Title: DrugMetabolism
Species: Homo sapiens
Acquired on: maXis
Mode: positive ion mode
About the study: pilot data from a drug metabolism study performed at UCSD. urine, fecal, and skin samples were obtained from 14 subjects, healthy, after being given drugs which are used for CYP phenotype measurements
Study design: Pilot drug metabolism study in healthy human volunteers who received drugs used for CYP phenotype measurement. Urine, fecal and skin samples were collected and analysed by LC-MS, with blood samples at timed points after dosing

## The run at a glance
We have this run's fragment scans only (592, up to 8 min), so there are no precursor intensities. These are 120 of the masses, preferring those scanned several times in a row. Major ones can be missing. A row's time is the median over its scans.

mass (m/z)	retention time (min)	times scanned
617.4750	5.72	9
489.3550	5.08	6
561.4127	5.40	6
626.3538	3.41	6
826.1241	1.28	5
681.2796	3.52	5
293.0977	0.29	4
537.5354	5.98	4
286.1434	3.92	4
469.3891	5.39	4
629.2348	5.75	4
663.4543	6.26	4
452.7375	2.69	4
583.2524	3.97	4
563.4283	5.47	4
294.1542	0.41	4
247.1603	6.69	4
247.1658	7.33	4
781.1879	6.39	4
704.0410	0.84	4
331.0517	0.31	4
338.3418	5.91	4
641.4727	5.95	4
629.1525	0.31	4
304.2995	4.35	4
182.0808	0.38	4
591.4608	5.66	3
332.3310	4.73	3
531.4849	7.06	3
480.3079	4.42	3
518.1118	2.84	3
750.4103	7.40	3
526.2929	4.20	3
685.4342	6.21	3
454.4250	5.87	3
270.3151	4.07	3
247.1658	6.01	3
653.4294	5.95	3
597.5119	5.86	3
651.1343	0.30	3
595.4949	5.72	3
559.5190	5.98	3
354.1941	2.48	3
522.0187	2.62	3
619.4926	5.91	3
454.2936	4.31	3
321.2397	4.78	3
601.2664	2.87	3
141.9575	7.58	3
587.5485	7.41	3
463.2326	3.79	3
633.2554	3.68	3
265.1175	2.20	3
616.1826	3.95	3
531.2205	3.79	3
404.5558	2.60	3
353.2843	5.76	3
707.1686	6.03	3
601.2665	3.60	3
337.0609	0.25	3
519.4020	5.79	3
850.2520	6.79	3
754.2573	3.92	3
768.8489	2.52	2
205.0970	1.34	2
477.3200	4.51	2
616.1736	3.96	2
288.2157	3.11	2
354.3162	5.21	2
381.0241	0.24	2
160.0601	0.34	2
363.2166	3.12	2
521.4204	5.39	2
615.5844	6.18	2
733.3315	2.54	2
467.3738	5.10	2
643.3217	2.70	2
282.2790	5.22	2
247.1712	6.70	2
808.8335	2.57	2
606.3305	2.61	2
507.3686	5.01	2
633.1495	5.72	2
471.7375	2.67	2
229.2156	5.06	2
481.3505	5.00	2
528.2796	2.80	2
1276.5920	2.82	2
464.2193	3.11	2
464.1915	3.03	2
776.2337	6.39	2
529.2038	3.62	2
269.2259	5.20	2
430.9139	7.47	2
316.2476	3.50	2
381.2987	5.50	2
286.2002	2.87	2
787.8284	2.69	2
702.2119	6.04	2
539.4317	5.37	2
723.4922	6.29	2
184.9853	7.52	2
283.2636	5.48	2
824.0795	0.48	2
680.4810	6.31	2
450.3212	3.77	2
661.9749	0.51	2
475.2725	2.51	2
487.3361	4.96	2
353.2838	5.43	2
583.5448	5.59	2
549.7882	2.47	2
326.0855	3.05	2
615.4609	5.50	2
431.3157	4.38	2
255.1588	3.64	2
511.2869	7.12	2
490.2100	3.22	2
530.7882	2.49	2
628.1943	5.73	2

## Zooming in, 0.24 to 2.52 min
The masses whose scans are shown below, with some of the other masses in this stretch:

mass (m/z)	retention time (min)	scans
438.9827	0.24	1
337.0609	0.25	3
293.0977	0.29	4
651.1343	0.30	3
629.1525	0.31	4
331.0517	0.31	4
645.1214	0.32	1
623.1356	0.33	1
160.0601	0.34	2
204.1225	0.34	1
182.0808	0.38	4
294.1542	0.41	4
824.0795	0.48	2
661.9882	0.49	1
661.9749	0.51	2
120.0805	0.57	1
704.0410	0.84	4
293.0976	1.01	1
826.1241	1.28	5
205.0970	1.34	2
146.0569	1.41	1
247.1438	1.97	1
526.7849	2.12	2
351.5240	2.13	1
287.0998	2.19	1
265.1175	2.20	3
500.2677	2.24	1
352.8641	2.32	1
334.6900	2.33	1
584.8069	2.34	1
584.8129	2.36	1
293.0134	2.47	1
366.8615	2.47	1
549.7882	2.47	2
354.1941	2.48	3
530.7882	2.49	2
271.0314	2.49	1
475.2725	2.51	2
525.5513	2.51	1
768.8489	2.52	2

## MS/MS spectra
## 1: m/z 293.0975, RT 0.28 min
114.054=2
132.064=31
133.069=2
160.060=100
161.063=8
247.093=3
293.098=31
EDTA, O=C(O)CN(CCN(CC(=O)O)CC(=O)O)CC(=O)O; C10H16N2O8, [M+H]+. No standard was run. Estimated probability 0.94.
Chance of each structure for C10H16N2O8 [M+H]+:
- EDTA, O=C(O)CN(CCN(CC(=O)O)CC(=O)O)CC(=O)O (94%)
- something else (6%)
Peak assignments:
- 293.098 = precursor
- 160.060 = C6H10NO4+ (*CCN(CC(=O)O)CC(=O)O)
- 132.064 = C5H10NO3+ (loss of C5H7NO5)

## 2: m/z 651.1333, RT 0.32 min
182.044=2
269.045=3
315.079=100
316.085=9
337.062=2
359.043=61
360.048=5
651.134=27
Ranked ion formulas (unconfirmed): C32H27O15+, score 0.43.

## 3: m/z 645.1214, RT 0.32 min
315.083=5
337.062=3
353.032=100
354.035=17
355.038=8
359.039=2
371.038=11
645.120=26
Ranked ion formulas (unconfirmed): C27H30ClO16+, score 0.10.

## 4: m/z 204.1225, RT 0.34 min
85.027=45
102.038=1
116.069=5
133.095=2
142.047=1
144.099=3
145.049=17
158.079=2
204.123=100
Composition C9H18NO4+; not identified further. Estimated probability 1.00. Likely class: Carboxylic acids and derivatives.
Peak assignments:
- 204.123 = precursor
- 145.049 = C6H9O4+ (loss of C3H9N)
- 116.069 = C5H10NO2+ (loss of C4H8O2)
- 85.027 = C4H5O2+ (loss of C5H13NO2)

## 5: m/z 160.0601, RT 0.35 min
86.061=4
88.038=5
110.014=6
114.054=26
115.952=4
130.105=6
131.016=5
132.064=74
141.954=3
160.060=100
Composition C6H10NO4+; not identified further. This scan alone may not settle the call. Estimated probability 0.94.
Peak assignments:
- 160.060 = precursor
- 132.064 = C5H10NO3+ (loss of CO)
- 114.054 = C5H8NO2+ (loss of CH2O2)
- 88.038 = C3H6NO2+ (loss of C3H4O2)
- 86.061 = C4H8NO+ (loss of C2H2O3)

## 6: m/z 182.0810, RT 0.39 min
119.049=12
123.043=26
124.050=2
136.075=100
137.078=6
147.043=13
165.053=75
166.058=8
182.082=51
Putatively Tyrosine (C9H11NO3, [M+H]+): NC(Cc1ccc(O)cc1)C(=O)O.
Peak assignments:
- 182.082 = precursor
- 165.053 = C9H9O3+ (loss of NH3)
- 147.043 = C9H7O2+ (loss of H2O + NH3)
- 136.075 = C8H10NO+ (loss of CH2O2)
- 123.043 = C7H7O2+ (loss of C2H5NO)
- 119.049 = C8H7O+ (loss of CH5NO2)

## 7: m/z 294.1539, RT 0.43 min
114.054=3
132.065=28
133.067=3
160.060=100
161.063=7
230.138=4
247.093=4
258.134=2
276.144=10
C12H24NO7+; most likely C12H23NO7 as [M+H]+. No structure assigned. Estimated probability 0.77. Likely class: Carboxylic acids and derivatives.
Peak assignments:
- 276.144 = C12H22NO6+ (loss of H2O)
- 160.060 = C6H10NO4+ (loss of C6H14O3)
- 132.065 = C5H10NO3+ (loss of C7H14O4)

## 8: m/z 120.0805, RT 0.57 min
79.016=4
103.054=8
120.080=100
Composition C8H10N+; not identified further. This scan alone may not settle the call. Estimated probability 0.97.
Peak assignments:
- 120.080 = precursor
- 103.054 = C8H7+ (loss of NH3)

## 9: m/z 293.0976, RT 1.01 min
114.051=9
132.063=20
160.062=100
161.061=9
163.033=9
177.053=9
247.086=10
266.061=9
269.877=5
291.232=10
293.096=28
Likely EDTA, O=C(O)CN(CCN(CC(=O)O)CC(=O)O)CC(=O)O (C10H16N2O8, [M+H]+). Estimated probability 0.85. Likely class: Carboxylic acids and derivatives. This scan alone may not settle the call.
Chance of each structure for C10H16N2O8 [M+H]+:
- EDTA, O=C(O)CN(CCN(CC(=O)O)CC(=O)O)CC(=O)O (85%)
- something else (15%)
Peak assignments:
- 293.096 = precursor
- 163.033 = C4H7N2O5+ (loss of C6H10O3)

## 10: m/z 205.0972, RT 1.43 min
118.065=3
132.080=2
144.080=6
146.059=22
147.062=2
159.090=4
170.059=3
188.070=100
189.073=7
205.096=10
[M+H]+ of Tryptophan (C11H12N2O2); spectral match. NC(Cc1c[nH]c2ccccc12)C(=O)O Ambiguous: O=C(O)CNCc1c[nH]c2ccccc12 fits too.
Peak assignments:
- 205.096 = precursor
- 188.070 = C11H10NO2+ (loss of NH3)
- 170.059 = C11H8NO+ (loss of H2O + NH3)
- 159.090 = C10H11N2+ (loss of CH2O2)
- 146.059 = C9H8NO+ (loss of C2H5NO)
- 144.080 = C10H10N+ (loss of CH3NO2)
- 132.080 = C9H10N+ (loss of C2H3NO2)
- 118.065 = C8H8N+ (loss of C3H5NO2)

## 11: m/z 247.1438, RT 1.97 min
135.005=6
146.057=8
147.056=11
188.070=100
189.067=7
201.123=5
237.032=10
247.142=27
Best ion formula, uncertain: C14H19N2O2+. This scan alone may not settle the call. Estimated probability 0.88.
Peak assignments:
- 247.142 = precursor
- 188.070 = C11H10NO2+ (loss of C3H9N)
- 147.056 = C8H7N2O+ (loss of C6H12O)

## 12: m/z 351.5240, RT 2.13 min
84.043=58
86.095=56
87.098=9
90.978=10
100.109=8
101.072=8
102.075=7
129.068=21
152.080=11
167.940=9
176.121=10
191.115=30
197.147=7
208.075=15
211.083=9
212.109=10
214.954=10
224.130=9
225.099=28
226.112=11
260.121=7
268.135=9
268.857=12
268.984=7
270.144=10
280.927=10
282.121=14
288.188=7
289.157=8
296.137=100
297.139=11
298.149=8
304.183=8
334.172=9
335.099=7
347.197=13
Fragments with one fitting formula: 101.072 C4H9N2O+, 86.095 C5H12N+.

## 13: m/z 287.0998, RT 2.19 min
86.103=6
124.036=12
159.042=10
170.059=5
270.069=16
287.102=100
Composition C13H16N2NaO4+; not identified further. Estimated probability 0.98. Likely class: Carboxylic acids and derivatives. This scan alone may not settle the call.
Peak assignments:
- 287.102 = precursor
- 170.059 = C11H8NO+
- 124.036 = C4H7NNaO2+ (loss of C9H9NO2)

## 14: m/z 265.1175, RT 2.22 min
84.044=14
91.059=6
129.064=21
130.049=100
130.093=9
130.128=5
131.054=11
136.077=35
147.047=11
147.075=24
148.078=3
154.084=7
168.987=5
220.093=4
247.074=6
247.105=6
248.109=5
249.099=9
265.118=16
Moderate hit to Phenylacetylglutamine, NC(=O)CCC(NC(=O)Cc1ccccc1)C(=O)O; C13H16N2O4 as [M+H]+. The formula is firmer than the structure. Compound class: Organic acids and derivatives > Carboxylic acids and derivatives.
Peak assignments:
- 265.118 = precursor
- 247.105 = C13H15N2O3+ (loss of H2O)
- 147.075 = C5H11N2O3+ (loss of C8H6O)
- 136.077 = C8H10NO+ (loss of C5H7NO3)
- 130.049 = C5H8NO3+ (loss of C8H9NO)
- 129.064 = C5H9N2O2+ (loss of C8H8O2)
- 84.044 = C4H6NO+ (loss of C9H11NO3)

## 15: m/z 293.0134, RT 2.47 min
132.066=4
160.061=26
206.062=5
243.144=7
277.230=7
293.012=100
Tentatively sulfamethizole, Cc1nnc(NS(=O)(=O)c2ccc(N)cc2)s1 (C9H10N4O2S2, [M+Na]+). Estimated probability 0.64. Likely class: Benzene and substituted derivatives. This ion alone may not settle the call.

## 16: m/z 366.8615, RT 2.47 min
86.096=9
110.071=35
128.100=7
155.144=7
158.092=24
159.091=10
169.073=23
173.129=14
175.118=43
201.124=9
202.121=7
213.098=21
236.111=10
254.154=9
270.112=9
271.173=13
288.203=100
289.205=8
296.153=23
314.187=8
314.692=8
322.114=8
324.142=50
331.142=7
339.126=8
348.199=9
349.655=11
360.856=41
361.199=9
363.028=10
Fragments with one fitting formula: 155.144 C10H19O+, 86.096 C5H12N+.

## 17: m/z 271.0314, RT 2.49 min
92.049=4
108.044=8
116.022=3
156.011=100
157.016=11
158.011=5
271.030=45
Comes out with scan 15, and the two masses fit one molecule, C9H10N4O2S2, as [M+Na]+ there and [M+H]+ here. Putatively sulfamethizole (C9H10N4O2S2, [M+H]+): Cc1nnc(NS(=O)(=O)c2ccc(N)cc2)s1. Compound class: Benzenoids / Benzene and substituted derivatives.
Peak assignments:
- 271.030 = precursor
- 156.011 = C6H6NO2S+ (*S(=O)(=O)c1ccc(N)cc1)
- 108.044 = C6H6NO+ (loss of C3H5N3OS2)
- 92.049 = C6H6N+ (*c1ccc(N)cc1)

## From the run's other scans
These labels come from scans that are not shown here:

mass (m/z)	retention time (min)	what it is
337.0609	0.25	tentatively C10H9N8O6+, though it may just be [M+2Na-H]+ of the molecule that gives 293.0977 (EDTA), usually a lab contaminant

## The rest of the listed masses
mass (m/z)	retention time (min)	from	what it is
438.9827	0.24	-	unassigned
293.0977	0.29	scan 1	EDTA, C10H16N2O8 [M+H]+, usually a lab contaminant
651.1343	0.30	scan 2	unassigned
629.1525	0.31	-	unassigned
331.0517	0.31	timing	probably [M+K]+ of the molecule that gives 293.0977 (EDTA), usually a lab contaminant
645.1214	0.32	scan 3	unassigned
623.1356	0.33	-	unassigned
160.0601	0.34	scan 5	probably C6H10NO4+
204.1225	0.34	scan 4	C9H18NO4+
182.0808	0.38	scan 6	putatively Tyrosine, C9H11NO3 [M+H]+
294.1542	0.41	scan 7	probably C12H23NO7 [M+H]+
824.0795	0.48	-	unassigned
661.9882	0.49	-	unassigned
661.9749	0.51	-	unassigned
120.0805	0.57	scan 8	probably C8H10N+
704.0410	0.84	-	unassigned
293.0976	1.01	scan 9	likely EDTA, C10H16N2O8 [M+H]+, usually a lab contaminant
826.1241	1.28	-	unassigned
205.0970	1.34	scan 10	putatively Tryptophan or an isomer, C11H12N2O2 [M+H]+
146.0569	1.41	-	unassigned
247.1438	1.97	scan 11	tentatively C14H19N2O2+
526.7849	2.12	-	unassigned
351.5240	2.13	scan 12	unassigned
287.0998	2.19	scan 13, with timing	probably [M+Na]+ of the molecule that gives 265.1175 (tentatively Phenylacetylglutamine or an isomer)
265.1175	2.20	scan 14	tentatively Phenylacetylglutamine or an isomer, C13H16N2O4 [M+H]+
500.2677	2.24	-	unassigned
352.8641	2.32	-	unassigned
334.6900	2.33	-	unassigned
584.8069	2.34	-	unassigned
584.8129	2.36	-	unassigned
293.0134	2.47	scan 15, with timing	probably [M+Na]+ of the molecule that gives 271.0314 (putatively sulfamethizole), often an added standard
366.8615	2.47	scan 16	unassigned
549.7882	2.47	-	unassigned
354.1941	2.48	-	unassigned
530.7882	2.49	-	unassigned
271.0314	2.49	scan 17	putatively sulfamethizole, C9H10N4O2S2 [M+H]+, often an added standard
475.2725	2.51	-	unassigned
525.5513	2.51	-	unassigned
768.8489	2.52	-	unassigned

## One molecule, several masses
- At 0.29 min, 2 masses probably come from one molecule, EDTA (C10H16N2O8), usually a lab contaminant: 293.0977 [M+H]+ and 331.0517 [M+K]+.
- At 2.20 min, 2 masses probably come from one molecule, tentatively Phenylacetylglutamine or an isomer (C13H16N2O4): 265.1175 [M+H]+ and 287.0998 [M+Na]+.
- At 2.49 min, 2 masses probably come from one molecule, putatively sulfamethizole (C9H10N4O2S2), often an added standard: 271.0314 [M+H]+ and 293.0134 [M+Na]+.